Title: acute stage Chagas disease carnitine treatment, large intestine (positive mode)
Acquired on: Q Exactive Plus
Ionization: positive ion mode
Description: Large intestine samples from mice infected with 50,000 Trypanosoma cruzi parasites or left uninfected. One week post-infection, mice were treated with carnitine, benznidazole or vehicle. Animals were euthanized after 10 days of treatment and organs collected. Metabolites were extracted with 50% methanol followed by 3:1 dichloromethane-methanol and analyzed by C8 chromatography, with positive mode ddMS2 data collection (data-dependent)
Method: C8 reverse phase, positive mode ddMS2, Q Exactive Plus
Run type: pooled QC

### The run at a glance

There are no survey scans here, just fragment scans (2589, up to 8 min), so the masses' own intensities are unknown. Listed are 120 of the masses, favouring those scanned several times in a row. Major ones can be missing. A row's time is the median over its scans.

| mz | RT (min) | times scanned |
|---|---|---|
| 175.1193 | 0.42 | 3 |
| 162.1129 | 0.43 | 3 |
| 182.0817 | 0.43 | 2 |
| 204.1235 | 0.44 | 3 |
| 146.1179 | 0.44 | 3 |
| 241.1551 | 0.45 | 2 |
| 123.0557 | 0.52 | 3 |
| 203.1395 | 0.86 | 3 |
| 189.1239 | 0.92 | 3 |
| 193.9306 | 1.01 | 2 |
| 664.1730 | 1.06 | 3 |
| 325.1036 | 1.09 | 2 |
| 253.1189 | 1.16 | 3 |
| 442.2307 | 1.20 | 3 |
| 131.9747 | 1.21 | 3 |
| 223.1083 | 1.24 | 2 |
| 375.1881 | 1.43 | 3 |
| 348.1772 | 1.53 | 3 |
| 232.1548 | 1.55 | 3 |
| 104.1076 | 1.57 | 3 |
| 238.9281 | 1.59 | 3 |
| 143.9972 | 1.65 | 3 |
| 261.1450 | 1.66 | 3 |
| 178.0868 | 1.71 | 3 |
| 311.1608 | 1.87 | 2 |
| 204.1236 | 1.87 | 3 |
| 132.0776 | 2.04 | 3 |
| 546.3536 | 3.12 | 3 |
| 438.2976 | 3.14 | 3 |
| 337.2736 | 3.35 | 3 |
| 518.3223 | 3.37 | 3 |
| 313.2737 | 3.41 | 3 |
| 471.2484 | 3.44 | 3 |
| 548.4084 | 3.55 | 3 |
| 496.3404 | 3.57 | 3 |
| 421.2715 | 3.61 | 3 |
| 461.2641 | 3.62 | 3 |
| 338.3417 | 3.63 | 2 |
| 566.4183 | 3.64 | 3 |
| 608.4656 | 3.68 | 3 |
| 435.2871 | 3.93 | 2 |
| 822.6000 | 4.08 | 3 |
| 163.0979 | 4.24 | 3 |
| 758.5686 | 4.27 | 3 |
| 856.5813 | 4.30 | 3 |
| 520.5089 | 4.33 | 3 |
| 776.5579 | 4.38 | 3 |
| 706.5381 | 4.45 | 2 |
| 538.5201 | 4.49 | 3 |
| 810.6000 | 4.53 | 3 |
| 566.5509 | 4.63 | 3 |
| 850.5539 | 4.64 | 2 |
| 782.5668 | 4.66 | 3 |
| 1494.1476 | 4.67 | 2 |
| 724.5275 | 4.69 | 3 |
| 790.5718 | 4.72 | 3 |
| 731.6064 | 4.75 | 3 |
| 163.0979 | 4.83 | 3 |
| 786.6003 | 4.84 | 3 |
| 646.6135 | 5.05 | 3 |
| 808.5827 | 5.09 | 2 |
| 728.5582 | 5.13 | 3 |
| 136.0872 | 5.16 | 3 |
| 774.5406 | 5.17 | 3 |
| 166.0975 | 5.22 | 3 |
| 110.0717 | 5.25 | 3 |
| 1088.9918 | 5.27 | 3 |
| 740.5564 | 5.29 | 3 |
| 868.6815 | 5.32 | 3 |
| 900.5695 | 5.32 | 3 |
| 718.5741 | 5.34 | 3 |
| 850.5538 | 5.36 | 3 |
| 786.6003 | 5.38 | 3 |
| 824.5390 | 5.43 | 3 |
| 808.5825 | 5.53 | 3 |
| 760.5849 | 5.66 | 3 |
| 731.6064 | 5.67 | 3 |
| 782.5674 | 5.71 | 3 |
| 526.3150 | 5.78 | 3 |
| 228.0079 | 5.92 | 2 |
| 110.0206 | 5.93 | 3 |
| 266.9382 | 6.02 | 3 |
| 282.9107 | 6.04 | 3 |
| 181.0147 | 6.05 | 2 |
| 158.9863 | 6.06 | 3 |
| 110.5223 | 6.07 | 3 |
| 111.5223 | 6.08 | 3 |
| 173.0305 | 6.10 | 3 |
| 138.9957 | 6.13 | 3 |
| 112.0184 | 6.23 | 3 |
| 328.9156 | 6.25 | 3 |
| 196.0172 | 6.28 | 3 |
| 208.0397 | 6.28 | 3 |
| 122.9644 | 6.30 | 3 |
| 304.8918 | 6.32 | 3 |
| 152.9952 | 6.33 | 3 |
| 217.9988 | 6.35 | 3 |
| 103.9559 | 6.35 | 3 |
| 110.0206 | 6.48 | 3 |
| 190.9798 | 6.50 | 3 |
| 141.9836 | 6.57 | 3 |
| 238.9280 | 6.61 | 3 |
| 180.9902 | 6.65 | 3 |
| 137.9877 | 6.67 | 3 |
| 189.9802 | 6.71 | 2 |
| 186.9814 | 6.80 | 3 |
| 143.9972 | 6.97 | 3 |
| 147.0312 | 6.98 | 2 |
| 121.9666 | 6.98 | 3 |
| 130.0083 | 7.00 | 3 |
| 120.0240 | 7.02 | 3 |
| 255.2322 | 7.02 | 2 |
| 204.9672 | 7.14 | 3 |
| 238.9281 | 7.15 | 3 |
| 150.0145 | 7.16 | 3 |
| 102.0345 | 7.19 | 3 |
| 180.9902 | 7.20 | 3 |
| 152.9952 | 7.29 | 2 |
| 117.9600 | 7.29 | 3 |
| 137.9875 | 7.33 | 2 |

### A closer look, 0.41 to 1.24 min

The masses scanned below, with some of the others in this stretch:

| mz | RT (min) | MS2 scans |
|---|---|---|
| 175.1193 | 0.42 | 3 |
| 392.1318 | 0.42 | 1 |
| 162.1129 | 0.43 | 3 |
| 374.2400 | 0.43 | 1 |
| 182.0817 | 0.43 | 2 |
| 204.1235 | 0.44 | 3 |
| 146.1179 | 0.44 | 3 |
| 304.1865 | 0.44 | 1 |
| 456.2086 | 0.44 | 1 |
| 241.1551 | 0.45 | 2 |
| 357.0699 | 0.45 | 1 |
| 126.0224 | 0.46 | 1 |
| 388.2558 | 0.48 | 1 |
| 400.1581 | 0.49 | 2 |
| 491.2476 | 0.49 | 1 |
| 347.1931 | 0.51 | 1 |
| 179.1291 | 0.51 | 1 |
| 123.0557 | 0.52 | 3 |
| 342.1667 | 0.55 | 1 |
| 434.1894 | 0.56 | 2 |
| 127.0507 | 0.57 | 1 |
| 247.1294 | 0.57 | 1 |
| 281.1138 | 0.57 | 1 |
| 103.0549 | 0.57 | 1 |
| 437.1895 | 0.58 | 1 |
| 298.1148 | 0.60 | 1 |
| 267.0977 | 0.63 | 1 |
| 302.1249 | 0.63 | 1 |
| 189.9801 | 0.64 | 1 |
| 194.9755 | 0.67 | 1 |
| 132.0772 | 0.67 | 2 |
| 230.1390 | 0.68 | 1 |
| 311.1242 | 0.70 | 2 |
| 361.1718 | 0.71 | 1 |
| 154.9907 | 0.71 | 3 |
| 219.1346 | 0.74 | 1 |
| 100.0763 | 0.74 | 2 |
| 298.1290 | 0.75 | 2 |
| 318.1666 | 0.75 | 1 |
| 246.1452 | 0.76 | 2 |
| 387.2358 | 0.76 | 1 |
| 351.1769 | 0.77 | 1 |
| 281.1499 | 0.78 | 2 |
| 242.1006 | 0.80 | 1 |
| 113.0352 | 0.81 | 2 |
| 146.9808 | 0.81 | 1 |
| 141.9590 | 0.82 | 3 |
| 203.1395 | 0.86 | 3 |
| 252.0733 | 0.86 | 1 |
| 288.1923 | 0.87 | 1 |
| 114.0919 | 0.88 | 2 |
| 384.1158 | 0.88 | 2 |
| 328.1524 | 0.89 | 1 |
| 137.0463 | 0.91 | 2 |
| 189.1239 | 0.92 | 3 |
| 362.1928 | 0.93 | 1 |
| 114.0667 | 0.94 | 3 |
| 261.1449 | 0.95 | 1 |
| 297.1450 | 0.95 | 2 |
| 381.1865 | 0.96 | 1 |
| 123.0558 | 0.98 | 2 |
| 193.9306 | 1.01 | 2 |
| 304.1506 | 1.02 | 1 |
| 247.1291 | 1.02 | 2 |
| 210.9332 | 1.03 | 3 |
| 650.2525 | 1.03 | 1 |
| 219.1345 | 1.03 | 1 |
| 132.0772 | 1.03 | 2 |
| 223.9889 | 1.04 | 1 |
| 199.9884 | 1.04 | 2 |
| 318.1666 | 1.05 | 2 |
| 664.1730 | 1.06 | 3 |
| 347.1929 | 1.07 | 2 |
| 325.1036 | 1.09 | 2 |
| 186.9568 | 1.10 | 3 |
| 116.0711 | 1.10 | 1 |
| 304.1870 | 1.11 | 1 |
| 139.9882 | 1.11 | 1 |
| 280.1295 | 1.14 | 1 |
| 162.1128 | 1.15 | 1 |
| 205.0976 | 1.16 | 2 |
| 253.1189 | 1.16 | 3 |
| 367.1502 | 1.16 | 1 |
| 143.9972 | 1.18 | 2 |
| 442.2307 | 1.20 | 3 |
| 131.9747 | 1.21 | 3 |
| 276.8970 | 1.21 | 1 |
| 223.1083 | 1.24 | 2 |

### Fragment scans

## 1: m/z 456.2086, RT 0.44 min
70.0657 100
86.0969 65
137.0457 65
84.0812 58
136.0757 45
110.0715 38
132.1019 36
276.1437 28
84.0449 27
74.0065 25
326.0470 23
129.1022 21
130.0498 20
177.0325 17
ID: Formula candidates: C19H30N5O8+ 0.19. Neutral losses: C12H20O10 to 132.1019. By mass alone: 130.0498 C5H8NO3+, 110.0715 C5H8N3+, 86.0969 C5H12N+, 84.0812 C5H10N+, 84.0449 C4H6NO+, 70.0657 C4H8N+. Commonly read as 110.0715 (histidine immonium), 86.0969 (leucine or isoleucine immonium), 84.0812 (lysine or pipecolate immonium), though other structures fit.

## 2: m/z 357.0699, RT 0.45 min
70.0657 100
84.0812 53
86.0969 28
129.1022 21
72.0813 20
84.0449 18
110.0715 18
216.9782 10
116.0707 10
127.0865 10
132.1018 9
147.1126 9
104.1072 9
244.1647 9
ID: By mass alone: 147.1126 C6H15N2O2+, 116.0707 C5H10NO2+, 110.0715 C5H8N3+, 104.1072 C5H14NO+, 86.0969 C5H12N+, 84.0812 C5H10N+, 84.0449 C4H6NO+, 72.0813 C4H10N+, 70.0657 C4H8N+. Commonly read as 110.0715 (histidine immonium), 84.0812 (lysine or pipecolate immonium), 84.0449 (glutamate or glutamine fragment), though other structures fit.

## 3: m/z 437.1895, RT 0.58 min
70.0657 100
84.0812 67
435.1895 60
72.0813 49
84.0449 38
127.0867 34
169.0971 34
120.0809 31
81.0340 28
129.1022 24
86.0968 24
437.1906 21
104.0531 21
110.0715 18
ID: By mass alone: 120.0809 C8H10N+, 110.0715 C5H8N3+, 86.0968 C5H12N+, 84.0812 C5H10N+, 84.0449 C4H6NO+, 81.0340 C5H5O+, 72.0813 C4H10N+, 70.0657 C4H8N+. Commonly read as 120.0809 (phenylalanine immonium), 110.0715 (histidine immonium), 86.0968 (leucine or isoleucine immonium), though other structures fit.

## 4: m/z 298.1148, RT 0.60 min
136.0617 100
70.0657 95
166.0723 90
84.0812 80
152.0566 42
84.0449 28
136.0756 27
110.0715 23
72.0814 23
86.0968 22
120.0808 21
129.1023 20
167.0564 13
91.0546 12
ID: Best ion formula, uncertain: C11H16N5O5+.
Fragment ions: 70.0657 C4H8N+; 72.0814 C4H10N+; 84.0449 C4H6NO+; 84.0812 C5H10N+; 86.0968 C5H12N+; 91.0546 C7H7+; 110.0715 C5H8N3+ loss of C6H8N2O5; 120.0808 C8H10N+ loss of C3H6N4O5; 129.1023 C6H13N2O+ loss of C5H3N3O4; 136.0617 C5H6N5+ loss of C6H10O5; 136.0756 C8H10NO+ loss of C3H6N4O4; 152.0566 C5H6N5O+ loss of C6H10O4; 166.0723 C6H8N5O+ loss of C5H8O4; 167.0564 C6H7N4O2+ loss of C5H9NO3

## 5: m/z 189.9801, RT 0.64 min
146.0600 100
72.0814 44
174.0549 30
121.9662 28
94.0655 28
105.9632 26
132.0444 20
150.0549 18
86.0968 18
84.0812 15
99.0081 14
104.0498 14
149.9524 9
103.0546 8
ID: Reads as inorganic or metal-containing ion. A better scan would help confirm this.

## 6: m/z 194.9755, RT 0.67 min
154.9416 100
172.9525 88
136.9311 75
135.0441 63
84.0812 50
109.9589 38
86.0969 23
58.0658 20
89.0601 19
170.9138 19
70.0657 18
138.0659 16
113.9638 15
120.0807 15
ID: Unknown.

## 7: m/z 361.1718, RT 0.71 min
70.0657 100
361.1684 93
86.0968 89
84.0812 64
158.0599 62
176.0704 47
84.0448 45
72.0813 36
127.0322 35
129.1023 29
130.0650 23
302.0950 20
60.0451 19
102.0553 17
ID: Formula candidates: C20H23F2N2O2+ 0.60; C14H25N4O7+ 0.38. If right, neutral C20H22F2N2O2, [M+H]+. Under C20H23F2N2O2+: fragment formulas: 176.0704 C10H10NO2+, 158.0599 C10H8NO+, 130.0650 C9H8N+, 129.1023 C6H13N2O+, 127.0322 C2H5F2N2O2+, 102.0553 C4H8NO2+, 86.0968 C5H12N+, 84.0812 C5H10N+, 84.0448 C4H6NO+, 72.0813 C4H10N+, 70.0657 C4H8N+, 60.0451 C2H6NO+.

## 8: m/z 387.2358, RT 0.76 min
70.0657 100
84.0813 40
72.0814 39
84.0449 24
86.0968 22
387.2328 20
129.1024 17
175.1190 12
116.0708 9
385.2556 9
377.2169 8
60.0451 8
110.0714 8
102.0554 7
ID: By mass alone: 116.0708 C5H10NO2+, 110.0714 C5H8N3+, 102.0554 C4H8NO2+, 86.0968 C5H12N+, 84.0813 C5H10N+, 84.0449 C4H6NO+, 72.0814 C4H10N+, 70.0657 C4H8N+, 60.0451 C2H6NO+. Commonly read as 86.0968 (leucine or isoleucine immonium), 84.0813 (lysine or pipecolate immonium), 84.0449 (glutamate or glutamine fragment), though other structures fit.

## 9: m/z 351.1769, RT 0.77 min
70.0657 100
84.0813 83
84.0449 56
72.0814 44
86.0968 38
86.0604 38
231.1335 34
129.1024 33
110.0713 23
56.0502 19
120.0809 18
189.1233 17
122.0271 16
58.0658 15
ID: Formula candidates: C14H27N2O8+ 0.26. Neutral losses: C6H10O5 to 189.1233. By mass alone: 120.0809 C8H10N+, 110.0713 C5H8N3+, 86.0968 C5H12N+, 86.0604 C4H8NO+, 84.0813 C5H10N+, 84.0449 C4H6NO+, 72.0814 C4H10N+, 70.0657 C4H8N+, 58.0658 C3H8N+, 56.0502 C3H6N+. Commonly read as 120.0809 (phenylalanine immonium), 110.0713 (histidine immonium), 86.0968 (leucine or isoleucine immonium), though other structures fit.

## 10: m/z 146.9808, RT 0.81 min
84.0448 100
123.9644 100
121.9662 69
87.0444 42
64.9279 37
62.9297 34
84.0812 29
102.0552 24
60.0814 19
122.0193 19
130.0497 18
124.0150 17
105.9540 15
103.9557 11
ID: Reads as inorganic or metal-containing ion. A better scan would help confirm this.

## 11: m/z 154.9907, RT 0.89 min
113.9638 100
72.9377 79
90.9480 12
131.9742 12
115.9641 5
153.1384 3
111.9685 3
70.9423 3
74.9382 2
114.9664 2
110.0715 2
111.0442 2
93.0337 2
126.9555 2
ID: Reads as inorganic or metal-containing ion.

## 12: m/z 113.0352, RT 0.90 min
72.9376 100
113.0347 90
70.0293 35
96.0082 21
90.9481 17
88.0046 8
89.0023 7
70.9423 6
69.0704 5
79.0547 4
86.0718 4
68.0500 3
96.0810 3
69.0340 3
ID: The ion is C4H5N2O2+. A better scan would help confirm this.

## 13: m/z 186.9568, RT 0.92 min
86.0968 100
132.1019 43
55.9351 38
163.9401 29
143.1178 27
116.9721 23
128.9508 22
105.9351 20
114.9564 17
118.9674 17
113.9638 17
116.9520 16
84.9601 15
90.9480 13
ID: Reads as inorganic or metal-containing ion.

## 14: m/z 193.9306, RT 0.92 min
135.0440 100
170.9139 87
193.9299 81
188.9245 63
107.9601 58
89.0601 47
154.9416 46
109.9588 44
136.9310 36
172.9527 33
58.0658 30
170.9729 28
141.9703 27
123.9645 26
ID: Reads as inorganic or metal-containing ion. A better scan would help confirm this.

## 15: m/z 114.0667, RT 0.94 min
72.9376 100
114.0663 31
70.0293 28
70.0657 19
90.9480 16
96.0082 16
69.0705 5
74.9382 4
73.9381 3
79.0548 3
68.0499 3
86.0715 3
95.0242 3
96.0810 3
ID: Best ion formula, uncertain: C4H8N3O+.

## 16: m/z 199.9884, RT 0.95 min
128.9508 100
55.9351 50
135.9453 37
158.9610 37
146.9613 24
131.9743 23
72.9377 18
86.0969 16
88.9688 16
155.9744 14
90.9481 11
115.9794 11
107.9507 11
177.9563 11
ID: Reads as inorganic or metal-containing ion.

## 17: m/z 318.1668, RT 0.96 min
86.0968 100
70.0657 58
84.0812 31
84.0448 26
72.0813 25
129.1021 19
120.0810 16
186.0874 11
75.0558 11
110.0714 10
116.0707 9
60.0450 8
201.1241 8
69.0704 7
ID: Likely formula C13H23N3O6 ([M+H]+, ion C13H24N3O6+).
Fragment ions: 60.0450 C2H6NO+; 69.0704 C5H9+; 70.0657 C4H8N+; 72.0813 C4H10N+; 75.0558 C2H7N2O+; 84.0448 C4H6NO+; 84.0812 C5H10N+; 86.0968 C5H12N+; 110.0714 C5H8N3+; 116.0707 C5H10NO2+; 120.0810 C8H10N+ loss of C5H14N2O6; 129.1021 C6H13N2O+ loss of C7H11NO5; 186.0874 C7H12N3O3+ loss of C6H12O3; 201.1241 C9H17N2O3+ loss of C4H7NO3

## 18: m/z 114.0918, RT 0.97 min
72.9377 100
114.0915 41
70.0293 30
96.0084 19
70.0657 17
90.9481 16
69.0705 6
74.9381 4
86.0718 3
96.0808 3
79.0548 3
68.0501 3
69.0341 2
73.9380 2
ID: Likely formula C6H11NO ([M+H]+, ion C6H12NO+).

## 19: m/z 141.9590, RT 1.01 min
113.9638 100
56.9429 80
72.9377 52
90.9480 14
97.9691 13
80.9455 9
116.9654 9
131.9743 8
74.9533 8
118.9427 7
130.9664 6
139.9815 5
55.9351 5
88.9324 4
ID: Reads as inorganic or metal-containing ion.

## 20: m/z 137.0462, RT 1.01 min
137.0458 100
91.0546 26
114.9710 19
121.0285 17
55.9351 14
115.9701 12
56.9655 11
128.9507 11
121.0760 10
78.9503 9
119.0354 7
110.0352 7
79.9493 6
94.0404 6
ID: Likely formula C5H4N4O ([M+H]+, ion C5H5N4O+).

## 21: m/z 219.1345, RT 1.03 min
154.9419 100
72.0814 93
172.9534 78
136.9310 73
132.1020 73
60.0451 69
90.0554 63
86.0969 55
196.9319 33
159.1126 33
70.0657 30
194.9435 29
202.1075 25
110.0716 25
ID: Likely formula C9H18N2O4 ([M+H]+, ion C9H19N2O4+).
Fragment ions: 60.0451 C2H6NO+ loss of C7H13NO3; 70.0657 C4H8N+ loss of C5H11NO4; 72.0814 C4H10N+ loss of C5H9NO4; 86.0969 C5H12N+ loss of C4H7NO4; 90.0554 C3H8NO2+ loss of C6H11NO2; 132.1020 C6H14NO2+ loss of C3H5NO2; 159.1126 C7H15N2O2+ loss of C2H4O2; 202.1075 C9H16NO4+ loss of NH3

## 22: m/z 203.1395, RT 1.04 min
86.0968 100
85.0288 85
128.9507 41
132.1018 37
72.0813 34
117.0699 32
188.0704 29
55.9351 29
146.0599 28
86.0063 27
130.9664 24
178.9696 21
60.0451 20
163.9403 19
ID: Likely formula C9H18N2O3 ([M+H]+, ion C9H19N2O3+).

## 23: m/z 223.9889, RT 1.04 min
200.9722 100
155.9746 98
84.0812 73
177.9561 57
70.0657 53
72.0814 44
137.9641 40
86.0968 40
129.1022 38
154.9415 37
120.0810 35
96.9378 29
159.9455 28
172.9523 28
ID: Reads as inorganic or metal-containing ion. A better scan would help confirm this.

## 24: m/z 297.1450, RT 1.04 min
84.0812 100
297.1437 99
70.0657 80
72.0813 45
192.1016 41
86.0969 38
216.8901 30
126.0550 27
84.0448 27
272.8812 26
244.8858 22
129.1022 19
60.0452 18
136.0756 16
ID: Best ion formula, uncertain: C14H21N2O5+. A better scan would help confirm this.
Fragment ions: 60.0452 C2H6NO+; 70.0657 C4H8N+; 72.0813 C4H10N+; 84.0448 C4H6NO+; 84.0812 C5H10N+; 86.0969 C5H12N+; 126.0550 C6H8NO2+ loss of C8H13NO3; 129.1022 C6H13N2O+ loss of C8H8O4; 136.0756 C8H10NO+ loss of C6H11NO4; 192.1016 C11H14NO2+ loss of C3H7NO3; 297.1437 precursor

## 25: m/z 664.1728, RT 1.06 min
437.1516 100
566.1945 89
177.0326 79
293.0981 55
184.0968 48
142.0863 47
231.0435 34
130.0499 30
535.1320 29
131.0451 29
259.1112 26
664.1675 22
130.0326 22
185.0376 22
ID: Neutral losses: C5H7NO3 to 535.1320. By mass alone: 130.0499 C5H8NO3+.

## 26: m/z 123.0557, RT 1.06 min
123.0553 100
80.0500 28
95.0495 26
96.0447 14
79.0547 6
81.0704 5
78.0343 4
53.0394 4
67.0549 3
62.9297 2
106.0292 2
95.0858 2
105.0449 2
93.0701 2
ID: [M+H]+ of C6H6N2O; a weak lead is Nicotinamide, NC(=O)c1cccnc1 or something close to it. Likely class: Pyridines and derivatives.
Candidates for C6H6N2O [M+H]+, with the chance of each: Nicotinamide, NC(=O)c1cccnc1 (0.41); something else (0.59)
Fragment ions: 53.0394 C4H5+ loss of C2H2N2O; 67.0549 C5H7+ loss of CN2O; 78.0343 C5H4N+ loss of CH3NO; 80.0500 C5H6N+ loss of HNCO; 96.0447 C5H6NO+ loss of HCN; 105.0449 C6H5N2+ loss of H2O; 106.0292 C6H4NO+ loss of NH3; 123.0553 precursor

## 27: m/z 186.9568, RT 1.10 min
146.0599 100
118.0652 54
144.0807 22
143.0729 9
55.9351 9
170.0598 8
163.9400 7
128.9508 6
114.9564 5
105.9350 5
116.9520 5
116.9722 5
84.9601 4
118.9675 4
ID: Reads as inorganic or metal-containing ion. A better scan would help confirm this.

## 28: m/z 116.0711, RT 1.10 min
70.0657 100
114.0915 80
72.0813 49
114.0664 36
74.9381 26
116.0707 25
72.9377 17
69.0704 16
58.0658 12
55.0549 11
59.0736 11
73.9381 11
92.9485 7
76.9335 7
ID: The ion is C5H10NO2+. May be an in-source fragment.

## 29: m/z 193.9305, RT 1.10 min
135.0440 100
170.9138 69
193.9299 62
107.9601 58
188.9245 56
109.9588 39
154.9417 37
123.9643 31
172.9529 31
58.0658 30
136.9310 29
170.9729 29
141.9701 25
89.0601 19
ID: Reads as inorganic or metal-containing ion.

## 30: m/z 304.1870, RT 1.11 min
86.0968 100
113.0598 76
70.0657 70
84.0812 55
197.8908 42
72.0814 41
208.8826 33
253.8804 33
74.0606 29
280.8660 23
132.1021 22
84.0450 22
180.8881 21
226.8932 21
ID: Best ion formula, uncertain: C13H26N3O5+.
Candidates for C13H25N3O5 [M+H]+, with the chance of each: Ala-Thr-Leu, CC(C)CC(NC(=O)C(NC(=O)C(C)N)C(C)O)C(=O)O (0.05); Ile-Ala-Thr, CCC(C)C(N)C(=O)NC(C)C(=O)NC(C(=O)O)C(C)O (0.04); Thr-Ala-Ile, CCC(C)C(NC(=O)C(C)NC(=O)C(N)C(C)O)C(=O)O (0.04); Leu-Thr-Ala, CC(C)CC(N)C(=O)NC(C(=O)NC(C)C(=O)O)C(C)O (0.04); Ile-Thr-Ala, CCC(C)C(N)C(=O)NC(C(=O)NC(C)C(=O)O)C(C)O (0.03); something else (0.80)
Fragment ions: 70.0657 C4H8N+; 72.0814 C4H10N+; 74.0606 C3H8NO+; 84.0450 C4H6NO+; 84.0812 C5H10N+; 86.0968 C5H12N+; 113.0598 C6H9O2+ loss of C7H17N3O3; 132.1021 C6H14NO2+ loss of C7H12N2O3

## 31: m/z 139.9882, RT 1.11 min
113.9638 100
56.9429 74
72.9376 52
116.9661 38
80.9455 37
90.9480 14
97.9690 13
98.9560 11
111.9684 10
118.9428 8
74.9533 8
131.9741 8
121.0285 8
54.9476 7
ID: Reads as inorganic or metal-containing ion.

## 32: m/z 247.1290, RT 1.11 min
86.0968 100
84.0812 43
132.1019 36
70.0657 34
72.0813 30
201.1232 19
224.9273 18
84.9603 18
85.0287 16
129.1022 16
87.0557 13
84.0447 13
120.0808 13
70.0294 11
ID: Likely formula C10H18N2O5 ([M+H]+, ion C10H19N2O5+).
Fragment ions: 70.0294 C3H4NO+ loss of C7H15NO4; 70.0657 C4H8N+ loss of C6H11NO5; 72.0813 C4H10N+ loss of C6H9NO5; 84.0447 C4H6NO+ loss of C6H13NO4; 84.0812 C5H10N+ loss of C5H9NO5; 85.0287 C4H5O2+ loss of C6H14N2O3; 86.0968 C5H12N+ loss of C5H7NO5; 87.0557 C3H7N2O+ loss of C7H12O4; 120.0808 C8H10N+; 129.1022 C6H13N2O+ loss of C4H6O4; 132.1019 C6H14NO2+ loss of C4H5NO3; 201.1232 C9H17N2O3+ loss of CH2O2

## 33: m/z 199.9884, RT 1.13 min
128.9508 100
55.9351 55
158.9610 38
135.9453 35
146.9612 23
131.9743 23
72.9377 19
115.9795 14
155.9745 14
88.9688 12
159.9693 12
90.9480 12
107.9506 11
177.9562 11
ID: Reads as inorganic or metal-containing ion.

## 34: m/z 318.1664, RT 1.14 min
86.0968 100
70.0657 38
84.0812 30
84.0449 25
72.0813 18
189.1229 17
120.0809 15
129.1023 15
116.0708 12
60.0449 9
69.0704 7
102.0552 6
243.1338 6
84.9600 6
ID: Likely formula C13H23N3O6 ([M+H]+, ion C13H24N3O6+).
Fragment ions: 60.0449 C2H6NO+; 69.0704 C5H9+; 70.0657 C4H8N+; 72.0813 C4H10N+; 84.0449 C4H6NO+; 84.0812 C5H10N+; 86.0968 C5H12N+; 102.0552 C4H8NO2+; 116.0708 C5H10NO2+; 120.0809 C8H10N+ loss of C5H14N2O6; 129.1023 C6H13N2O+ loss of C7H11NO5; 189.1229 C8H17N2O3+ loss of C5H7NO3; 243.1338 C11H19N2O4+ loss of C2H5NO2

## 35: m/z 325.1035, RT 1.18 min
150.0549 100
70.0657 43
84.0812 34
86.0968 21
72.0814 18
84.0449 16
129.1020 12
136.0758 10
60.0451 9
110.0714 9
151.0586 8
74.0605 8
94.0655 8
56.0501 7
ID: By mass alone: 110.0714 C5H8N3+, 94.0655 C6H8N+, 86.0968 C5H12N+, 84.0812 C5H10N+, 84.0449 C4H6NO+, 74.0605 C3H8NO+, 72.0814 C4H10N+, 70.0657 C4H8N+, 60.0451 C2H6NO+, 56.0501 C3H6N+. Commonly read as 86.0968 (leucine or isoleucine immonium), 84.0812 (lysine or pipecolate immonium), 84.0449 (glutamate or glutamine fragment), though other structures fit.

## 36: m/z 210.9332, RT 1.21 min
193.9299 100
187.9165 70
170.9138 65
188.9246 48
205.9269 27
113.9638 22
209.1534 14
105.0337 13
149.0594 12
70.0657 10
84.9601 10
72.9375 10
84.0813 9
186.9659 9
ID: No annotation.

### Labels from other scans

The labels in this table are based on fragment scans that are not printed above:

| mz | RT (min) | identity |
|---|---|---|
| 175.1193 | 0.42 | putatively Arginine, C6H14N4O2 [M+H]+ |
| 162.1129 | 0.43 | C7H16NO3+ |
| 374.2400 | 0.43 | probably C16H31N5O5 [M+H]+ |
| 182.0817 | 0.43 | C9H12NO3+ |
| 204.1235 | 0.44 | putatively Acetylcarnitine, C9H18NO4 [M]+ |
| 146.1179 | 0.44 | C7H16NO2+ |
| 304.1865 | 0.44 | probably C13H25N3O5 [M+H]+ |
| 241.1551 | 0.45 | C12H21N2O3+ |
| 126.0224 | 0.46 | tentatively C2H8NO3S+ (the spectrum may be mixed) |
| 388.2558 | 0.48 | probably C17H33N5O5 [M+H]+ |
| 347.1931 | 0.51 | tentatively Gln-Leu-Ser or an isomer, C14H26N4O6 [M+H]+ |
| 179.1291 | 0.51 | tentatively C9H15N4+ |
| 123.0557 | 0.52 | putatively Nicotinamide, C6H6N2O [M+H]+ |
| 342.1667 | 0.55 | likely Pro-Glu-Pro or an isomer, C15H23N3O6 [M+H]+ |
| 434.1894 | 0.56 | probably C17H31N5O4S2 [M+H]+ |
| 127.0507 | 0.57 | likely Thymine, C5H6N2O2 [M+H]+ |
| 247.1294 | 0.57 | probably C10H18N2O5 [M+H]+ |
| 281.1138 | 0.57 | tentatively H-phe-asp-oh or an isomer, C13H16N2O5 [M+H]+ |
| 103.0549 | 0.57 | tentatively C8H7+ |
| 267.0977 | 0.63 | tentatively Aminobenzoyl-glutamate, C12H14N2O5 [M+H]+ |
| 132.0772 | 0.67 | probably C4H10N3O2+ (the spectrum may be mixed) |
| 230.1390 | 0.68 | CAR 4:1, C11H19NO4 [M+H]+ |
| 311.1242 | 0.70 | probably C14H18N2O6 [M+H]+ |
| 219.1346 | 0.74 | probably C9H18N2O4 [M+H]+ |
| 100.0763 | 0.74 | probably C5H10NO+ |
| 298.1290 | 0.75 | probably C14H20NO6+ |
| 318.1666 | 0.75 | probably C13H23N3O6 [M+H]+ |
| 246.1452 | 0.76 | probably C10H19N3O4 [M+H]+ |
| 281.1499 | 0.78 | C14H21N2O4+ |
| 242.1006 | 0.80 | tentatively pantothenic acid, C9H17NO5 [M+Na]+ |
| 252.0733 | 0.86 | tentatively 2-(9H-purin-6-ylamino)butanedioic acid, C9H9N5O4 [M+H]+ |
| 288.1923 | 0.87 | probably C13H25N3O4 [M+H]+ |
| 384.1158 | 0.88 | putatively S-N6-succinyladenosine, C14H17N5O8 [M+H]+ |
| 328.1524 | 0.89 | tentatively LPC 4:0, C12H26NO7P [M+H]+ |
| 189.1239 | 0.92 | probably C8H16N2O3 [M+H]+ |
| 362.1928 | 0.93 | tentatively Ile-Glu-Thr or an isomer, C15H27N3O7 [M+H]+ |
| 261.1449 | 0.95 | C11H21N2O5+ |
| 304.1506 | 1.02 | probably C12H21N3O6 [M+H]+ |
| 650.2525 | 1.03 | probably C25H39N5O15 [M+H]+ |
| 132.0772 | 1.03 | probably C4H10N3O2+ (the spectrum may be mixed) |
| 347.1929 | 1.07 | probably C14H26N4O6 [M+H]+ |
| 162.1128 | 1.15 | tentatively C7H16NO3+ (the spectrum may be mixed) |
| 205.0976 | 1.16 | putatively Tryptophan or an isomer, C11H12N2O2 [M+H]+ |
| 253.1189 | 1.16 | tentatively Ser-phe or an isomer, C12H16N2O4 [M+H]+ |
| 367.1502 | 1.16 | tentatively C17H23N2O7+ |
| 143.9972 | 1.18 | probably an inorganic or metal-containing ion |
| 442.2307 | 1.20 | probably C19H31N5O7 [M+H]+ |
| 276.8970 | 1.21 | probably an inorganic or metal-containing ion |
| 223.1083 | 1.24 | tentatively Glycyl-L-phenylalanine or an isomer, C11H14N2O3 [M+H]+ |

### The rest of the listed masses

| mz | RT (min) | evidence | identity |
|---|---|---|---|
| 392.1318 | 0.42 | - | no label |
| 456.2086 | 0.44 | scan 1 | no label |
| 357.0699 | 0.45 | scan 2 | no label |
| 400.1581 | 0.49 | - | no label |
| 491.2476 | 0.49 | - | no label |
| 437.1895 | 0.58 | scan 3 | no label |
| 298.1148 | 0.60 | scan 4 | tentatively C11H16N5O5+ |
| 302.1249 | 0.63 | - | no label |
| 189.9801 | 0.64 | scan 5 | probably an inorganic or metal-containing ion |
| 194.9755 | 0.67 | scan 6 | no label |
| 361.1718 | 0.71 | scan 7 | no label |
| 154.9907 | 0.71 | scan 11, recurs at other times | probably an inorganic or metal-containing ion (perhaps background, or a peak's tail) |
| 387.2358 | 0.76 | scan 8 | no label |
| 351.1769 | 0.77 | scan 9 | no label |
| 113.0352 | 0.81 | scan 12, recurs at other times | probably C4H5N2O2+ (perhaps background, or a peak's tail) |
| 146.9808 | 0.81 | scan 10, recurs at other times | probably an inorganic or metal-containing ion (perhaps background, or a peak's tail) |
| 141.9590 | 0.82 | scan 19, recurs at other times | probably an inorganic or metal-containing ion (perhaps background, or a peak's tail) |
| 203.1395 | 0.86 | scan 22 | probably C9H18N2O3 [M+H]+ |
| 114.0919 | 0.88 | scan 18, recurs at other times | probably C6H11NO [M+H]+ (perhaps background, or a peak's tail) |
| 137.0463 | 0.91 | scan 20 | probably C5H4N4O [M+H]+ |
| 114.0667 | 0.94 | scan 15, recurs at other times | tentatively C4H8N3O+ (perhaps background, or a peak's tail) |
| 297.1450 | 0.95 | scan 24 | tentatively C14H21N2O5+ |
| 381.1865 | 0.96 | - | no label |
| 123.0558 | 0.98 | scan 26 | tentatively Nicotinamide or an isomer, C6H6N2O [M+H]+ |
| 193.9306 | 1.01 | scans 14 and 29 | probably an inorganic or metal-containing ion |
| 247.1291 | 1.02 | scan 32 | probably C10H18N2O5 [M+H]+ |
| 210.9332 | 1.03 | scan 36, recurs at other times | no label (perhaps background, or a peak's tail) |
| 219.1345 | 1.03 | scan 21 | probably C9H18N2O4 [M+H]+ |
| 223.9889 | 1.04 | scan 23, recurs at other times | probably an inorganic or metal-containing ion (perhaps background, or a peak's tail) |
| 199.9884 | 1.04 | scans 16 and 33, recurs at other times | probably an inorganic or metal-containing ion (perhaps background, or a peak's tail) |
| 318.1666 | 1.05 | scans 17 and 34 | probably C13H23N3O6 [M+H]+ |
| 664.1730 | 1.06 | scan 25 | no label |
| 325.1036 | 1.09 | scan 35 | no label |
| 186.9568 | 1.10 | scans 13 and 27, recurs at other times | probably an inorganic or metal-containing ion (perhaps background, or a peak's tail) |
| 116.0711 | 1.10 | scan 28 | probably C5H10NO2+ |
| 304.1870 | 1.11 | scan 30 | tentatively C13H26N3O5+ |
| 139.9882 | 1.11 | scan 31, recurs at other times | probably an inorganic or metal-containing ion (perhaps background, or a peak's tail) |
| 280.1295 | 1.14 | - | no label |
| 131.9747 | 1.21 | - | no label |